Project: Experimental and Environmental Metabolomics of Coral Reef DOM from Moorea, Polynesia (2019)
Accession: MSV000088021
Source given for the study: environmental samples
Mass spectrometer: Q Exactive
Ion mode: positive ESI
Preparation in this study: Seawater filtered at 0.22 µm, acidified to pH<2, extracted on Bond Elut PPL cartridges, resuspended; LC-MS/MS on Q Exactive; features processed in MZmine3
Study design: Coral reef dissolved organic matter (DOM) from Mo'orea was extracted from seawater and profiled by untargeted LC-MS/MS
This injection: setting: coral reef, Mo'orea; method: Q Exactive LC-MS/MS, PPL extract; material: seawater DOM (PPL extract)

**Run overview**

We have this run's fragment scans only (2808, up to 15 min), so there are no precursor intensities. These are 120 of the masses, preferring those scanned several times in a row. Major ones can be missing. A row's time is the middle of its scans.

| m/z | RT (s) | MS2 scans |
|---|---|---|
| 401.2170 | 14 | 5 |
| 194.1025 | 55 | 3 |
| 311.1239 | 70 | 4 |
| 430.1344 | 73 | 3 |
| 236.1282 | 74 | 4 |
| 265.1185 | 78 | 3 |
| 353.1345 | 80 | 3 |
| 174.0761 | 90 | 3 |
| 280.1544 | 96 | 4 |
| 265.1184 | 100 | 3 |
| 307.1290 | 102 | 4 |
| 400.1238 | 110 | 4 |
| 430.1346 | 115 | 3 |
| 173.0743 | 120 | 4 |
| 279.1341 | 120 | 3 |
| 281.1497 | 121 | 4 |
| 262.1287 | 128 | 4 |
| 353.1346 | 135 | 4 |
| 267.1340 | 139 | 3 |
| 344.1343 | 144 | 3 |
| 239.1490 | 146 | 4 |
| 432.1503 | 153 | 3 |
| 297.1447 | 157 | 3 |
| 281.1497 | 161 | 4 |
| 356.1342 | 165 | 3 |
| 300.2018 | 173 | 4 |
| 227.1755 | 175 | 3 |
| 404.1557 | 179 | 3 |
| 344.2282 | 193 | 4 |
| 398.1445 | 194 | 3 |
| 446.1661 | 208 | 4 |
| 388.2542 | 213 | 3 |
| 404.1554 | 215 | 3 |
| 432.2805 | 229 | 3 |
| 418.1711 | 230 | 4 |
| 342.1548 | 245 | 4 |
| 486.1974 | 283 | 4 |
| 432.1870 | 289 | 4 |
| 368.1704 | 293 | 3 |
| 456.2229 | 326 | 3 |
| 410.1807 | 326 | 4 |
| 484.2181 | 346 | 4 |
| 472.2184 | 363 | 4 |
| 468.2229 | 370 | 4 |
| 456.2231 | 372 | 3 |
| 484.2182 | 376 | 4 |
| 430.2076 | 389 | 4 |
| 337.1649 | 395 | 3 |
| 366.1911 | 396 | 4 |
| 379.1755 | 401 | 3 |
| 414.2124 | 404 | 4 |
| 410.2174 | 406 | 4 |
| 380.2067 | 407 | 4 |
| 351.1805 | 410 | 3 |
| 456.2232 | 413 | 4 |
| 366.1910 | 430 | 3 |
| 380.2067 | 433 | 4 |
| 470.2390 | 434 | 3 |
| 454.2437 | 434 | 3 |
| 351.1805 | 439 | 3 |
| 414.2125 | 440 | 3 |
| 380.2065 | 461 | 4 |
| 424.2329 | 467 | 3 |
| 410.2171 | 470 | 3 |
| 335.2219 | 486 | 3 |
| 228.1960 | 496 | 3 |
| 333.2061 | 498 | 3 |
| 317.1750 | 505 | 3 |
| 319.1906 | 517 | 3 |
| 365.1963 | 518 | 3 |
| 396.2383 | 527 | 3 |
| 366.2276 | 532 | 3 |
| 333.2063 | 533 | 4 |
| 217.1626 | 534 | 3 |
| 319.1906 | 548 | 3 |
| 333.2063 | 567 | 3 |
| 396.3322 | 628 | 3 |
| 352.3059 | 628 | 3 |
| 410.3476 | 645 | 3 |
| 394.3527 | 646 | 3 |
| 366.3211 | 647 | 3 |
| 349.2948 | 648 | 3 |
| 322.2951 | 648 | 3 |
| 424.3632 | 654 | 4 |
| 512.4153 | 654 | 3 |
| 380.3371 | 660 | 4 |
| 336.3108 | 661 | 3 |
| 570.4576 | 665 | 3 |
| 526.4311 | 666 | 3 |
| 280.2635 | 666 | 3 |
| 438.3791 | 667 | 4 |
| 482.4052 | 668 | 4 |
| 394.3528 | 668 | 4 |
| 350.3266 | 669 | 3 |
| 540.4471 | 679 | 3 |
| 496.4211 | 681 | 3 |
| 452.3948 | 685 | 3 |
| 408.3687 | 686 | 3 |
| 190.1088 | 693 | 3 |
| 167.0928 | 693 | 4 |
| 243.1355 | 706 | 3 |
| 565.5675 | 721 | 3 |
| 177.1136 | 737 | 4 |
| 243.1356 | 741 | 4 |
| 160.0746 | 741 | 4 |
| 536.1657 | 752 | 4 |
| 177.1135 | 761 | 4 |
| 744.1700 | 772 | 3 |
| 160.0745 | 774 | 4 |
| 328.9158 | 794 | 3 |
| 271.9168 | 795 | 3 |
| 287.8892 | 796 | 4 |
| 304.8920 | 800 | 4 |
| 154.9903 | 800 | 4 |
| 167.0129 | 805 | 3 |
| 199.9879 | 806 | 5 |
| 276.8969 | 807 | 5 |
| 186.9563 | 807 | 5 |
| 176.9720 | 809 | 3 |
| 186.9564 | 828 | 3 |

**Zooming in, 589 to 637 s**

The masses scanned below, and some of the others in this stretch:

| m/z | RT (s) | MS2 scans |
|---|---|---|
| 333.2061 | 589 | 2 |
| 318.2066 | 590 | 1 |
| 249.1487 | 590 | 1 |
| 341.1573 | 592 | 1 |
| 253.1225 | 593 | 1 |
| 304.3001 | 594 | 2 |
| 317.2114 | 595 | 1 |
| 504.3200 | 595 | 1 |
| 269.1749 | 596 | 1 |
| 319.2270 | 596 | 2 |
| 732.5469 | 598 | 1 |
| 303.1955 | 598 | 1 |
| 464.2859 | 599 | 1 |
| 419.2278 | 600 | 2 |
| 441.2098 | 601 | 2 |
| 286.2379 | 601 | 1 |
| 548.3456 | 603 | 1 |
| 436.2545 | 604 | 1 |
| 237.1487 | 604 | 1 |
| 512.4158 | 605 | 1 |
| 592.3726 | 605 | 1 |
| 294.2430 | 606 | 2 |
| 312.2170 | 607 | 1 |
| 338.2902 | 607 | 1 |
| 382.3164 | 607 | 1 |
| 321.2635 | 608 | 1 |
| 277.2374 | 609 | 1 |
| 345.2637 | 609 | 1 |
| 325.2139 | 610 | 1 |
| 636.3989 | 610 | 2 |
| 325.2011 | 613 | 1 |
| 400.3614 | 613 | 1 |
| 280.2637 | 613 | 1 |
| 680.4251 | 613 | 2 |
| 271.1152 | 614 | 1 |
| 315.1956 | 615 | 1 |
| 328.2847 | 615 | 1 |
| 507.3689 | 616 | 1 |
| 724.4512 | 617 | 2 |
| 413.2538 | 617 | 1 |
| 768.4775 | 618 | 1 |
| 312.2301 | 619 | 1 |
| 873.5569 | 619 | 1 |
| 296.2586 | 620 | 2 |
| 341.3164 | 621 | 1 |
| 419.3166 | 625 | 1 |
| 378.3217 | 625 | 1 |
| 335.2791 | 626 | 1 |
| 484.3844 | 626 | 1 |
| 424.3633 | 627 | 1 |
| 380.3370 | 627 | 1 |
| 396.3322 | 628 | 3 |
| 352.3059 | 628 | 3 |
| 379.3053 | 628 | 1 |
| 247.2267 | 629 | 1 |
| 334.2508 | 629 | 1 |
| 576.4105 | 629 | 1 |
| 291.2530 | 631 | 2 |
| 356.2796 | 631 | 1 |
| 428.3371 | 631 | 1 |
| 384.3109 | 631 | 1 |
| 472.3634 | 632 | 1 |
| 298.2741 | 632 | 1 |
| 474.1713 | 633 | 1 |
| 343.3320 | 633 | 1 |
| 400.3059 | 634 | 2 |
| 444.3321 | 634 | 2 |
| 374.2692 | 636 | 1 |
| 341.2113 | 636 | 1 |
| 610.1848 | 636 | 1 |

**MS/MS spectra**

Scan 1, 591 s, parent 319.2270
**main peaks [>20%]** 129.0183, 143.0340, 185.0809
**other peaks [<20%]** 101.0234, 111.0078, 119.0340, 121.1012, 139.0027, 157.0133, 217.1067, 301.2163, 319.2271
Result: Composition C20H31O3+; not identified further. A better scan would help confirm this. Some main peaks are unassigned, so the spectrum may be mixed.

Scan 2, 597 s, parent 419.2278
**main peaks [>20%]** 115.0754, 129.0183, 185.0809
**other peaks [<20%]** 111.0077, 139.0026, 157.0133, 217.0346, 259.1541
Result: Tentatively CCCCOC(=O)COC(=O)CC(O)(CC(=O)OCCCC)C(=O)OCCCC or a related isomer (C20H34O9, [M+H]+). Likely class: Carboxylic acids and derivatives.
Annotated peaks:
  111.0077 C5H3O3+
  115.0754 C6H11O2+
  129.0183 C5H5O4+
  157.0133 C6H5O5+
  185.0809 C9H13O4+

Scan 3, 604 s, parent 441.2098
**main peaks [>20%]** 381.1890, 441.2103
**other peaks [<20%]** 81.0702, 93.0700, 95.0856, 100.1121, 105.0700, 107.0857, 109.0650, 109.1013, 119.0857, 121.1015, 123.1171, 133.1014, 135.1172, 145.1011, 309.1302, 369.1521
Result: Elutes with scan 2, and the two masses fit one molecule, C20H34O9, as [M+H]+ there and [M+Na]+ here. That would make the ion C20H34NaO9+.
Annotated peaks:
  81.0702 C6H9+
  93.0700 C7H9+
  95.0856 C7H11+
  105.0700 C8H9+
  107.0857 C8H11+
  109.0650 C7H9O+
  109.1013 C8H13+
  119.0857 C9H11+
  121.1015 C9H13+
  123.1171 C9H15+
  133.1014 C10H13+
  135.1172 C10H15+
  145.1011 C11H13+
  309.1302 C14H22NaO6+
  369.1521 C16H26NaO8+ loss of C4H8O
  381.1890 C18H30NaO7+ loss of C2H4O2
  441.2103 precursor

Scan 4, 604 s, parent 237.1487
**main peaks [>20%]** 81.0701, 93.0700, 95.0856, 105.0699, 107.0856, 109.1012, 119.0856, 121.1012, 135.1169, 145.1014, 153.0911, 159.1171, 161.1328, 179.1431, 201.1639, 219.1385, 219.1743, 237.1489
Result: Likely formula C14H20O3 ([M+H]+, ion C14H21O3+).
Annotated peaks:
  81.0701 C6H9+
  93.0700 C7H9+
  95.0856 C7H11+
  105.0699 C8H9+
  107.0856 C8H11+
  109.1012 C8H13+
  119.0856 C9H11+
  121.1012 C9H13+
  135.1169 C10H15+
  145.1014 C11H13+ loss of C3H8O3
  153.0911 C9H13O2+ loss of C5H8O
  159.1171 C12H15+ loss of C2H6O3
  161.1328 C12H17+ loss of C2H4O3
  179.1431 C12H19O+ loss of C2H2O2
  219.1385 C14H19O2+ loss of H2O
  237.1489 precursor

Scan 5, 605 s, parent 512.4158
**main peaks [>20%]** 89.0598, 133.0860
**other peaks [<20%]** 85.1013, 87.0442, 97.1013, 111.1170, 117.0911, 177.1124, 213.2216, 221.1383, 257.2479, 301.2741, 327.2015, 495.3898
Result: [M+NH4]+ of C26H54O8; probably Dodecylheptaglycol, CCCCCCCCCCCCOCCOCCOCCOCCOCCOCCOCCO or a near isomer. Likely class: Organooxygen compounds.
Annotated peaks:
  85.1013 C6H13+
  89.0598 C4H9O2+
  97.1013 C7H13+
  117.0911 C6H13O2+
  133.0860 C6H13O3+
  177.1124 C8H17O4+
  257.2479 C16H33O2+
  327.2015 C14H31O8+
  495.3898 C26H55O8+ loss of NH3

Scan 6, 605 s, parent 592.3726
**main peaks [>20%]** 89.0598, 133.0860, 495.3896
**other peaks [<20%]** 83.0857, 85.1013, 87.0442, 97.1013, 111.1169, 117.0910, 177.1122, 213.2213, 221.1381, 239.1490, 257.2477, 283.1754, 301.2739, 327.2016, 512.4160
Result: Tentatively CCCCCCCCCCCCOCCOCCOCCOCCOCCOCCOCCOS(=O)(=O)O or a related isomer (C26H54O11S, [M+NH4]+). Likely class: Organic sulfuric acids and derivatives.
Annotated peaks:
  85.1013 C6H13+
  89.0598 C4H9O2+
  97.1013 C7H13+
  117.0910 C6H13O2+
  133.0860 C6H13O3+
  177.1122 C8H17O4+
  257.2477 C16H33O2+
  301.2739 C18H37O3+
  327.2016 C14H31O8+
  495.3896 C26H55O8+ loss of H3NO3S

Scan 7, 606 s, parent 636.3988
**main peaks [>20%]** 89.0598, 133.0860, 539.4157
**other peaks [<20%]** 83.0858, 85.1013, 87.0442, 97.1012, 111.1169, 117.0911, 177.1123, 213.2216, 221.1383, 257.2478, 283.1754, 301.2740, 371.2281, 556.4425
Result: [M+NH4]+ of C28H58O12S; probably CCCCCCCCCCCCOCCOCCOCCOCCOCCOCCOCCOCCOS(=O)(=O)O or a near isomer. Likely class: Organic sulfuric acids and derivatives.
Annotated peaks:
  85.1013 C6H13+
  87.0442 C4H7O2+
  89.0598 C4H9O2+
  97.1012 C7H13+
  117.0911 C6H13O2+
  133.0860 C6H13O3+
  177.1123 C8H17O4+
  257.2478 C16H33O2+
  301.2740 C18H37O3+
  371.2281 C16H35O9+
  539.4157 C28H59O9+ loss of H3NO3S

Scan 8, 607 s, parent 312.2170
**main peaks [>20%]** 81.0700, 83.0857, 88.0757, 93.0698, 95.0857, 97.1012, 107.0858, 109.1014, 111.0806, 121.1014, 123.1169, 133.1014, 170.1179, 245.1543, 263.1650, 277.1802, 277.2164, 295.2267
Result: Composition C17H30NO4+; not identified further.
Annotated peaks:
  81.0700 C6H9+
  83.0857 C6H11+
  93.0698 C7H9+
  95.0857 C7H11+
  97.1012 C7H13+
  107.0858 C8H11+
  109.1014 C8H13+
  111.0806 C7H11O+
  121.1014 C9H13+
  123.1169 C9H15+
  133.1014 C10H13+
  170.1179 C9H16NO2+
  245.1543 C16H21O2+
  263.1650 C16H23O3+
  277.1802 C17H25O3+ loss of H2O + NH3

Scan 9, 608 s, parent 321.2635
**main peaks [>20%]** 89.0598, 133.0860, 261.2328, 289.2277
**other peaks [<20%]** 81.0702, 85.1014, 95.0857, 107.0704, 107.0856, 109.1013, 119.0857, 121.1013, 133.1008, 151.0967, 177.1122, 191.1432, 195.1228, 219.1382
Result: By mass alone: 151.0967 C6H15O4+, 133.0860 C6H13O3+, 121.1013 C9H13+, 119.0857 C9H11+, 109.1013 C8H13+, 107.0856 C8H11+, 107.0704 C4H11O3+, 95.0857 C7H11+, 89.0598 C4H9O2+, 85.1014 C6H13+, 81.0702 C6H9+. No confident formula. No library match.

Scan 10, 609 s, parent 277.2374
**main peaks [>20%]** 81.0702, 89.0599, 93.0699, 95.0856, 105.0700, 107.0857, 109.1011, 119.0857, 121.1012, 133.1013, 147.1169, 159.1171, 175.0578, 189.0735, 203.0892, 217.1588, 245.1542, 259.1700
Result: Likely formula C15H32O4 ([M+H]+, ion C15H33O4+).

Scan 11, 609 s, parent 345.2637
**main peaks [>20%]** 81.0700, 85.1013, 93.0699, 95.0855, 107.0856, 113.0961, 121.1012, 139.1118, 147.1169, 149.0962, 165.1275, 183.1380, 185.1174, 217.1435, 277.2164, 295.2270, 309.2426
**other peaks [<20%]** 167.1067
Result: A weak lead: FA 18:1;O3 methyl ester, C19H36O5, [M+H]+.
Annotated peaks:
  81.0700 C6H9+
  85.1013 C6H13+
  93.0699 C7H9+
  95.0855 C7H11+
  107.0856 C8H11+
  113.0961 C7H13O+
  121.1012 C9H13+
  139.1118 C9H15O+
  147.1169 C11H15+
  149.0962 C10H13O+
  165.1275 C11H17O+
  167.1067 C10H15O2+
  183.1380 C11H19O2+
  185.1174 C10H17O3+
  217.1435 C11H21O4+
  277.2164 C18H29O2+
  295.2270 C18H31O3+
  309.2426 C19H33O3+ loss of 2 H2O

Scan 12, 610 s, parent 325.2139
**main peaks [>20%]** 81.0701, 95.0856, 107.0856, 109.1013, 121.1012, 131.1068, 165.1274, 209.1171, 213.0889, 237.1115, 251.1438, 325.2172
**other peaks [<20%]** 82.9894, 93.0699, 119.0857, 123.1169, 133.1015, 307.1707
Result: Best ion formula, uncertain: C15H34O5P+. A better scan would help confirm this.
Annotated peaks:
  81.0701 C6H9+
  82.9894 H4O3P+
  93.0699 C7H9+
  95.0856 C7H11+
  107.0856 C8H11+
  109.1013 C8H13+
  119.0857 C9H11+
  121.1012 C9H13+
  123.1169 C9H15+
  131.1068 C7H15O2+
  133.1015 C10H13+
  165.1274 C11H17O+
  213.0889 C7H18O5P+
  325.2172 precursor

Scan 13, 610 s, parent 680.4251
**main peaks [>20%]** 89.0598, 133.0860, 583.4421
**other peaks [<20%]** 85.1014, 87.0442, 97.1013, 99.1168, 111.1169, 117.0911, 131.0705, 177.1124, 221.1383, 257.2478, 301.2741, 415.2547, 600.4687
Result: Tentatively CCCCCCCCCCCCOCCOCCOCCOCCOCCOCCOCCOCCOCCOS(=O)(=O)O or a related isomer (C30H62O13S, [M+NH4]+). Likely class: Organic sulfuric acids and derivatives.
Annotated peaks:
  85.1014 C6H13+
  87.0442 C4H7O2+
  89.0598 C4H9O2+
  117.0911 C6H13O2+
  133.0860 C6H13O3+
  177.1124 C8H17O4+
  257.2478 C16H33O2+
  301.2741 C18H37O3+
  415.2547 C18H39O10+
  583.4421 C30H63O10+ loss of H3NO3S

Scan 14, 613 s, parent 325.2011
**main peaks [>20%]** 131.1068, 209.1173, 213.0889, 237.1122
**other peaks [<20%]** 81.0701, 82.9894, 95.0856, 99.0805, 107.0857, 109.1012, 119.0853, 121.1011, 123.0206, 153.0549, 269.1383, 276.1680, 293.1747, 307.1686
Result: Likely formula C18H28O5 ([M+H]+, ion C18H29O5+).
Annotated peaks:
  81.0701 C6H9+
  95.0856 C7H11+
  121.1011 C9H13+
  131.1068 C7H15O2+
  209.1173 C12H17O3+
  237.1122 C13H17O4+ loss of C5H12O
  269.1383 C14H21O5+ loss of C4H8
  293.1747 C17H25O4+ loss of CH4O

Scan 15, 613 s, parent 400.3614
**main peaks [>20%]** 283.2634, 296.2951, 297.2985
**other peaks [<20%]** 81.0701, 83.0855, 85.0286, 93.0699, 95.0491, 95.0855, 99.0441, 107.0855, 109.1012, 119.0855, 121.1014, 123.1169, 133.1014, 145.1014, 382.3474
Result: By mass alone: 119.0855 C9H11+, 109.1012 C8H13+, 107.0855 C8H11+, 95.0855 C7H11+, 85.0286 C4H5O2+, 81.0701 C6H9+. No confident formula. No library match.

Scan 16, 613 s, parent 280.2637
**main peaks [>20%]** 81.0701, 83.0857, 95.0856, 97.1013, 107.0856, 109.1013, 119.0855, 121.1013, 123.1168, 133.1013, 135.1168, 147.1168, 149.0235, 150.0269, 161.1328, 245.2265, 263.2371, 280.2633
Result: A weak lead: FA 18:2 amide, C18H33NO, [M+H]+.
Annotated peaks:
  81.0701 C6H9+
  83.0857 C6H11+
  95.0856 C7H11+
  97.1013 C7H13+
  107.0856 C8H11+
  109.1013 C8H13+
  119.0855 C9H11+
  121.1013 C9H13+
  123.1168 C9H15+
  133.1013 C10H13+
  135.1168 C10H15+
  147.1168 C11H15+
  245.2265 C18H29+ loss of H2O + NH3
  263.2371 C18H31O+ loss of NH3
  280.2633 precursor

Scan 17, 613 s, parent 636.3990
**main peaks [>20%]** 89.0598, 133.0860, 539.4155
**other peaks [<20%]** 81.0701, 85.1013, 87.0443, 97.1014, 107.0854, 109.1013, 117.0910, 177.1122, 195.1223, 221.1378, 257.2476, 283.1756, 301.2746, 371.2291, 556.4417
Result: [M+NH4]+ of C28H58O12S; probably CCCCCCCCCCCCOCCOCCOCCOCCOCCOCCOCCOCCOS(=O)(=O)O or a near isomer. Likely class: Organic sulfuric acids and derivatives.
Annotated peaks:
  85.1013 C6H13+
  87.0443 C4H7O2+
  89.0598 C4H9O2+
  97.1014 C7H13+
  117.0910 C6H13O2+
  133.0860 C6H13O3+
  177.1122 C8H17O4+
  221.1378 C10H21O5+
  257.2476 C16H33O2+
  301.2746 C18H37O3+
  371.2291 C16H35O9+
  539.4155 C28H59O9+ loss of H3NO3S

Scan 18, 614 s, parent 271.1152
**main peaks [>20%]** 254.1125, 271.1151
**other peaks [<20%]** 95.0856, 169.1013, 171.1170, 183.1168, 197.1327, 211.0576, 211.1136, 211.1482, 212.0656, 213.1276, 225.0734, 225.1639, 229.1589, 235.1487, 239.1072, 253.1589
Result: Best ion formula, uncertain: C11H20NaO6+. This spectrum alone may not be enough to confirm it.
Annotated peaks:
  95.0856 C7H11+
  211.0576 C8H12NaO5+ loss of C3H8O
  225.0734 C9H14NaO5+ loss of C2H6O
  271.1151 precursor

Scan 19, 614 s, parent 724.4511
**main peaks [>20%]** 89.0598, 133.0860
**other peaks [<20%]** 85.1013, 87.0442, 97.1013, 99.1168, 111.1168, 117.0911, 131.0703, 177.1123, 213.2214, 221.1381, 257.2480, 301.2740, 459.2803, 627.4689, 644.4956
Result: Tentatively CCCCCCCCCCCCOCCOCCOCCOCCOCCOCCOCCOCCOCCOCCOS(=O)(=O)O or a related isomer (C32H66O14S, [M+NH4]+). Likely class: Organic sulfuric acids and derivatives.
Annotated peaks:
  85.1013 C6H13+
  87.0442 C4H7O2+
  89.0598 C4H9O2+
  117.0911 C6H13O2+
  133.0860 C6H13O3+
  177.1123 C8H17O4+
  257.2480 C16H33O2+
  301.2740 C18H37O3+
  627.4689 C32H67O11+ loss of H3NO3S

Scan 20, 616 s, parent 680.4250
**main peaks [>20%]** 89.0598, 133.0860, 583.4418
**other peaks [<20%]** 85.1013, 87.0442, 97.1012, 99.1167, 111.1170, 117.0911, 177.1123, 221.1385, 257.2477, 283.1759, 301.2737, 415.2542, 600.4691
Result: Tentatively CCCCCCCCCCCCOCCOCCOCCOCCOCCOCCOCCOCCOCCOS(=O)(=O)O or a related isomer (C30H62O13S, [M+NH4]+). Likely class: Organic sulfuric acids and derivatives.
Annotated peaks:
  85.1013 C6H13+
  87.0442 C4H7O2+
  89.0598 C4H9O2+
  97.1012 C7H13+
  117.0911 C6H13O2+
  133.0860 C6H13O3+
  177.1123 C8H17O4+
  257.2477 C16H33O2+
  301.2737 C18H37O3+
  415.2542 C18H39O10+
  583.4418 C30H63O10+ loss of H3NO3S

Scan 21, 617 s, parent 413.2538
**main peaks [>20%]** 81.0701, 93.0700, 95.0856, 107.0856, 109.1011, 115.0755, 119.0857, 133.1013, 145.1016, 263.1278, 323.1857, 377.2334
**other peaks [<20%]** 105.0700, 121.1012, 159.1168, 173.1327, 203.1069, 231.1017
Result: Likely formula C22H36O7 ([M+H]+, ion C22H37O7+).
Annotated peaks:
  81.0701 C6H9+
  93.0700 C7H9+
  95.0856 C7H11+
  105.0700 C8H9+
  107.0856 C8H11+
  109.1011 C8H13+
  115.0755 C6H11O2+
  119.0857 C9H11+
  121.1012 C9H13+
  133.1013 C10H13+
  145.1016 C11H13+
  159.1168 C12H15+
  173.1327 C13H17+
  203.1069 C13H15O2+
  323.1857 C18H27O5+ loss of C4H10O2
  377.2334 C22H33O5+ loss of 2 H2O

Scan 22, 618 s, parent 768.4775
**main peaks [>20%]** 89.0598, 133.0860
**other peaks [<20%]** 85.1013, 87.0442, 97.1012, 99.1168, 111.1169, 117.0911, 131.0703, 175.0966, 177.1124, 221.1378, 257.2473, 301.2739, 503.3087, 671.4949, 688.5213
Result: Likely formula C34H70O15S ([M+NH4]+, ion C34H74NO15S+).
Ranked candidates for C34H70O15S [M+NH4]+:
  CCCCCCCCCCCCOCCOCCOCCOCCOCCOCCOCCOCCOCCOCCOCCOS(=O)(=O)O 47%
  other 53%
Annotated peaks:
  85.1013 C6H13+
  87.0442 C4H7O2+
  89.0598 C4H9O2+
  97.1012 C7H13+
  117.0911 C6H13O2+
  133.0860 C6H13O3+
  177.1124 C8H17O4+
  257.2473 C16H33O2+
  671.4949 C34H71O12+ loss of H3NO3S

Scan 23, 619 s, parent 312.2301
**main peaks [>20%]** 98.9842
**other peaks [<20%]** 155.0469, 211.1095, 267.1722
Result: Likely formula C14H31O4P ([M+NH4]+, ion C14H35NO4P+). Likely class: Organic phosphoric acids and derivatives.
Ranked candidates for C14H31O4P [M+NH4]+:
  dibutyl hexyl phosphate, CCCCCCOP(=O)(OCCCC)OCCCC 11%
  butyl ethyl octyl phosphate, CCCCCCCCOP(=O)(OCC)OCCCC 4%
  other 85%
Annotated peaks:
  98.9842 H4O4P+
  155.0469 C4H12O4P+
  211.1095 C8H20O4P+
  267.1722 C12H28O4P+ loss of C2H7N

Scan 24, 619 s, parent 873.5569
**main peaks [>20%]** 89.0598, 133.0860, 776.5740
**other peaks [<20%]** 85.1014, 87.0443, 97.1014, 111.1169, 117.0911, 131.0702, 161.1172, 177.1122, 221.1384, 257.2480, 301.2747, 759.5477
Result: By mass alone: 133.0860 C6H13O3+, 117.0911 C6H13O2+, 89.0598 C4H9O2+, 87.0443 C4H7O2+, 85.1014 C6H13+. No confident formula. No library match.

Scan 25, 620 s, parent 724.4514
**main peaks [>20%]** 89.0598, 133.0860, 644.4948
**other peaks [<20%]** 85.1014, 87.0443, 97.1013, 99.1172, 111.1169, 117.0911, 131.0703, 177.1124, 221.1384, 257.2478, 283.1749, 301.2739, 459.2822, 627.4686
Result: Tentatively CCCCCCCCCCCCOCCOCCOCCOCCOCCOCCOCCOCCOCCOCCOS(=O)(=O)O or a related isomer (C32H66O14S, [M+NH4]+). Likely class: Organic sulfuric acids and derivatives.
Annotated peaks:
  85.1014 C6H13+
  87.0443 C4H7O2+
  89.0598 C4H9O2+
  97.1013 C7H13+
  117.0911 C6H13O2+
  133.0860 C6H13O3+
  177.1124 C8H17O4+
  257.2478 C16H33O2+
  301.2739 C18H37O3+
  627.4686 C32H67O11+ loss of H3NO3S

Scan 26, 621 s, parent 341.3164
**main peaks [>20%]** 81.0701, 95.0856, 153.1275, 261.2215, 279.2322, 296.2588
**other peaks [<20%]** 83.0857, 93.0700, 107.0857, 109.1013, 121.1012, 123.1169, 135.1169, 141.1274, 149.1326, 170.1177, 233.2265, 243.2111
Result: Best ion formula, uncertain: C20H41N2O2+. This ion alone may not settle the call.
Annotated peaks:
  81.0701 C6H9+
  83.0857 C6H11+
  93.0700 C7H9+
  95.0856 C7H11+
  107.0857 C8H11+
  109.1013 C8H13+
  121.1012 C9H13+
  123.1169 C9H15+
  135.1169 C10H15+
  141.1274 C9H17O+
  149.1326 C11H17+
  153.1275 C10H17O+
  170.1177 C9H16NO2+
  233.2265 C17H29+
  296.2588 C18H34NO2+ loss of C2H7N

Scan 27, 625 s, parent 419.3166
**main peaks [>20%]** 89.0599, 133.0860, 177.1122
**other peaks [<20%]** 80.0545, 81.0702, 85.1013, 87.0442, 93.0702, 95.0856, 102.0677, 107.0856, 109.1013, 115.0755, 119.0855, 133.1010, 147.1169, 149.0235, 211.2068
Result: Best ion formula, uncertain: C26H43O4+.
Annotated peaks:
  81.0702 C6H9+
  85.1013 C6H13+
  87.0442 C4H7O2+
  93.0702 C7H9+
  95.0856 C7H11+
  107.0856 C8H11+
  109.1013 C8H13+
  115.0755 C6H11O2+
  119.0855 C9H11+
  133.1010 C10H13+
  147.1169 C11H15+
  149.0235 C8H5O3+
  211.2068 C14H27O+

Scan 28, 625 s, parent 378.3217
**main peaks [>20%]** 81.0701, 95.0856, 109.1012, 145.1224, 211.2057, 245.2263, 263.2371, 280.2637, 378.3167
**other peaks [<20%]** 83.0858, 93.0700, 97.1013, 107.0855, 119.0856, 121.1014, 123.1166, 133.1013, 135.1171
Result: Candidate ion formulas, none certain: C20H44NO5+ 0.80. If C20H44NO5+: fragments: 280.2637 C18H34NO+, 263.2371 C18H31O+, 245.2263 C18H29+, 145.1224 C8H17O2+, 135.1171 C10H15+, 133.1013 C10H13+, 123.1166 C9H15+, 121.1014 C9H13+, 119.0856 C9H11+, 109.1012 C8H13+, 107.0855 C8H11+, 97.1013 C7H13+, 95.0856 C7H11+, 93.0700 C7H9+, 83.0858 C6H11+, 81.0701 C6H9+. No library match.

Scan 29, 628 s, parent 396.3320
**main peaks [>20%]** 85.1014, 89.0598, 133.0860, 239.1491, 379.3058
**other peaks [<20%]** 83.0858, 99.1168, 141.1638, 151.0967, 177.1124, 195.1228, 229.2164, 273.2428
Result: Tentatively 2-[2-[2-[2-(2-decoxyethoxy)ethoxy]ethoxy]ethoxy]ethanol, CCCCCCCCCCOCCOCCOCCOCCOCCO or a related isomer (C20H42O6, [M+NH4]+). Likely class: Organooxygen compounds.
Annotated peaks:
  85.1014 C6H13+
  89.0598 C4H9O2+
  133.0860 C6H13O3+
  151.0967 C6H15O4+
  177.1124 C8H17O4+
  239.1491 C10H23O6+
  379.3058 C20H43O6+ loss of NH3

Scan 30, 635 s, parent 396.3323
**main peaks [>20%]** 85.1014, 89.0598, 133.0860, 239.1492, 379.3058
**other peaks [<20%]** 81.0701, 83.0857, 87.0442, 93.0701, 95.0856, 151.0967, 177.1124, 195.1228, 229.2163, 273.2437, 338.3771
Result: Tentatively 2-[2-[2-[2-(2-decoxyethoxy)ethoxy]ethoxy]ethoxy]ethanol, CCCCCCCCCCOCCOCCOCCOCCOCCO or a related isomer (C20H42O6, [M+NH4]+). Likely class: Organooxygen compounds.
Annotated peaks:
  85.1014 C6H13+
  89.0598 C4H9O2+
  133.0860 C6H13O3+
  151.0967 C6H15O4+
  177.1124 C8H17O4+
  239.1492 C10H23O6+
  379.3058 C20H43O6+ loss of NH3

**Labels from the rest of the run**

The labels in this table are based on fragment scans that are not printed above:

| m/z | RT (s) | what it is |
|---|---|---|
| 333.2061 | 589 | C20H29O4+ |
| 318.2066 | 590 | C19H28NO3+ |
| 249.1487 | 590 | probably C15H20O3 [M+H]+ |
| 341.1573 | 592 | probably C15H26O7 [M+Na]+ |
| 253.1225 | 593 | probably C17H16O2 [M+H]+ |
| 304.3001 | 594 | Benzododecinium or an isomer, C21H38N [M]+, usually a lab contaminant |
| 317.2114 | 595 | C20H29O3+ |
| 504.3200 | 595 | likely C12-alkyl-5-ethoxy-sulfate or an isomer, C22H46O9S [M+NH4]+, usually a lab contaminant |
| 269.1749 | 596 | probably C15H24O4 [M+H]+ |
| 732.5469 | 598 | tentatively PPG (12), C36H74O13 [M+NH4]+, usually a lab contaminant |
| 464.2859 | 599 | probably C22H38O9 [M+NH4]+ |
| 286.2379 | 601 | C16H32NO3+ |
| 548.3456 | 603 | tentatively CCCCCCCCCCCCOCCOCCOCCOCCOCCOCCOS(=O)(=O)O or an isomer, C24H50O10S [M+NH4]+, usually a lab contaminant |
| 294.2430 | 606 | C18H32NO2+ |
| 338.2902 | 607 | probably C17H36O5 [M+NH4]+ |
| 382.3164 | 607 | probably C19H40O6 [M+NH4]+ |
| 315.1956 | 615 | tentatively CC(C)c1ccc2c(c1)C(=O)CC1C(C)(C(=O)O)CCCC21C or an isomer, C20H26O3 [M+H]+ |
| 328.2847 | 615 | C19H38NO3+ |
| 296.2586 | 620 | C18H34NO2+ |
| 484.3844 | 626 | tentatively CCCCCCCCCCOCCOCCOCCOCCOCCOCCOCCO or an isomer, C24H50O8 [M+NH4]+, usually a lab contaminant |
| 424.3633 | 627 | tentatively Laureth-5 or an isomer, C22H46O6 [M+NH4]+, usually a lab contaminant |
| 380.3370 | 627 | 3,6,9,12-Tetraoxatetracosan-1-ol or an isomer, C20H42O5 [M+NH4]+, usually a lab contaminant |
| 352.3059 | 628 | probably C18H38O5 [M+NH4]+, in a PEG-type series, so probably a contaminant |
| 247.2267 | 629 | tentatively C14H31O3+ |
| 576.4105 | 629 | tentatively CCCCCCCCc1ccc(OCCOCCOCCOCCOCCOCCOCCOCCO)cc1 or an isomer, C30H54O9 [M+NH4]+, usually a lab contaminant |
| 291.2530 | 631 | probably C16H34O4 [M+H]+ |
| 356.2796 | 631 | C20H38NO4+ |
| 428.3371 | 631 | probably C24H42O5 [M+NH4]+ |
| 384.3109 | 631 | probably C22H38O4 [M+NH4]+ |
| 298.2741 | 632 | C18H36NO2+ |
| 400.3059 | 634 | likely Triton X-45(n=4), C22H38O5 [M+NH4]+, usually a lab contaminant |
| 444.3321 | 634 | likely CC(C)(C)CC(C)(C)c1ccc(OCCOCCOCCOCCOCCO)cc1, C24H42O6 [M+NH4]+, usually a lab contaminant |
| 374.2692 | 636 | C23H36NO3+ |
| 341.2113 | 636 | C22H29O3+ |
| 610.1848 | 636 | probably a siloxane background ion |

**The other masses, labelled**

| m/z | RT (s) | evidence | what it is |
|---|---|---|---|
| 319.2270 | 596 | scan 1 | probably C20H31O3+ (the spectrum may be mixed) |
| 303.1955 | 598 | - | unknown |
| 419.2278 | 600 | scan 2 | tentatively CCCCOC(=O)COC(=O)CC(O)(CC(=O)OCCCC)C(=O)OCCCC or an isomer, C20H34O9 [M+H]+, usually a lab contaminant |
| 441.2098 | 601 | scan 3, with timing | probably [M+Na]+ of the molecule that gives 419.2278 (C20H34O9), usually a lab contaminant |
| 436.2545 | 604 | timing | probably [M+NH4]+ of the molecule that gives 419.2278 (C20H34O9), usually a lab contaminant |
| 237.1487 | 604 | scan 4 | probably C14H20O3 [M+H]+ |
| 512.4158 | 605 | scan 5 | likely Dodecylheptaglycol or an isomer, C26H54O8 [M+NH4]+, usually a lab contaminant |
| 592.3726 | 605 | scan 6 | tentatively CCCCCCCCCCCCOCCOCCOCCOCCOCCOCCOCCOS(=O)(=O)O or an isomer, C26H54O11S [M+NH4]+, usually a lab contaminant |
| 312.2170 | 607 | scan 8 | C17H30NO4+ |
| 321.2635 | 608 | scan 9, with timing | probably [M+H]+ of the molecule that gives 338.2902 (C17H36O5) |
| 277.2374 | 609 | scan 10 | probably C15H32O4 [M+H]+ |
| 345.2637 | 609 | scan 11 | tentatively FA 18:1;O3 methyl ester, C19H36O5 [M+H]+ |
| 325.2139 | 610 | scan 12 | tentatively C15H34O5P+ |
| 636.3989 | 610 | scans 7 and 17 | likely CCCCCCCCCCCCOCCOCCOCCOCCOCCOCCOCCOCCOS(=O)(=O)O or an isomer, C28H58O12S [M+NH4]+, usually a lab contaminant |
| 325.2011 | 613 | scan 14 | probably C18H28O5 [M+H]+ |
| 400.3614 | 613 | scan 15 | unknown |
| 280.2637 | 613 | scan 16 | tentatively FA 18:2 amide, C18H33NO [M+H]+ |
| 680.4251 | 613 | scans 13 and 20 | tentatively CCCCCCCCCCCCOCCOCCOCCOCCOCCOCCOCCOCCOCCOS(=O)(=O)O or an isomer, C30H62O13S [M+NH4]+, usually a lab contaminant |
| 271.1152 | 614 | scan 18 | tentatively C11H20NaO6+ |
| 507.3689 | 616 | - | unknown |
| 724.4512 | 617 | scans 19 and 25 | tentatively CCCCCCCCCCCCOCCOCCOCCOCCOCCOCCOCCOCCOCCOCCOS(=O)(=O)O or an isomer, C32H66O14S [M+NH4]+, usually a lab contaminant |
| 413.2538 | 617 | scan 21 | probably C22H36O7 [M+H]+ |
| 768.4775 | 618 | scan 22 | probably C34H70O15S [M+NH4]+, in a PEG-type series, so probably a contaminant |
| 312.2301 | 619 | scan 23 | probably C14H31O4P [M+NH4]+ |
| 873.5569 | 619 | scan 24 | unknown |
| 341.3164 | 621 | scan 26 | tentatively C20H41N2O2+ |
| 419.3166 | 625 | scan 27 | tentatively C26H43O4+ |
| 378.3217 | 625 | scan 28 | unknown |
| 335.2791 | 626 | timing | probably [M+H]+ of the molecule that gives 352.3059 (C18H38O5), in a PEG-type series, so probably a contaminant |
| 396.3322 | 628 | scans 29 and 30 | tentatively 2-[2-[2-[2-(2-decoxyethoxy)ethoxy]ethoxy]ethoxy]ethanol or an isomer, C20H42O6 [M+NH4]+, usually a lab contaminant |
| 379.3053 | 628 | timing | probably [M+H]+ of the molecule that gives 396.3322 (C20H42O6), usually a lab contaminant |
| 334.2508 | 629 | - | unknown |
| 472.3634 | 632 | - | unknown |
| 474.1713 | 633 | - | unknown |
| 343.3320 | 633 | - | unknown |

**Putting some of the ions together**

- At 600 s, 3 masses probably come from one molecule, tentatively CCCCOC(=O)COC(=O)CC(O)(CC(=O)OCCCC)C(=O)OCCCC or an isomer (C20H34O9), usually a lab contaminant: 419.2278 [M+H]+, 441.2098 [M+Na]+ and 436.2545 [M+NH4]+.
- At 607 s, 2 masses probably come from one molecule, C17H36O5: 338.2902 [M+NH4]+ and 321.2635 [M+H]+.
- At 628 s, 2 masses probably come from one molecule, tentatively 2-[2-[2-[2-(2-decoxyethoxy)ethoxy]ethoxy]ethoxy]ethanol or an isomer (C20H42O6), usually a lab contaminant: 396.3322 [M+NH4]+ and 379.3053 [M+H]+.
- At 628 s, 2 masses probably come from one molecule, C18H38O5, in a PEG-type series, so probably a contaminant: 352.3059 [M+NH4]+ and 335.2791 [M+H]+.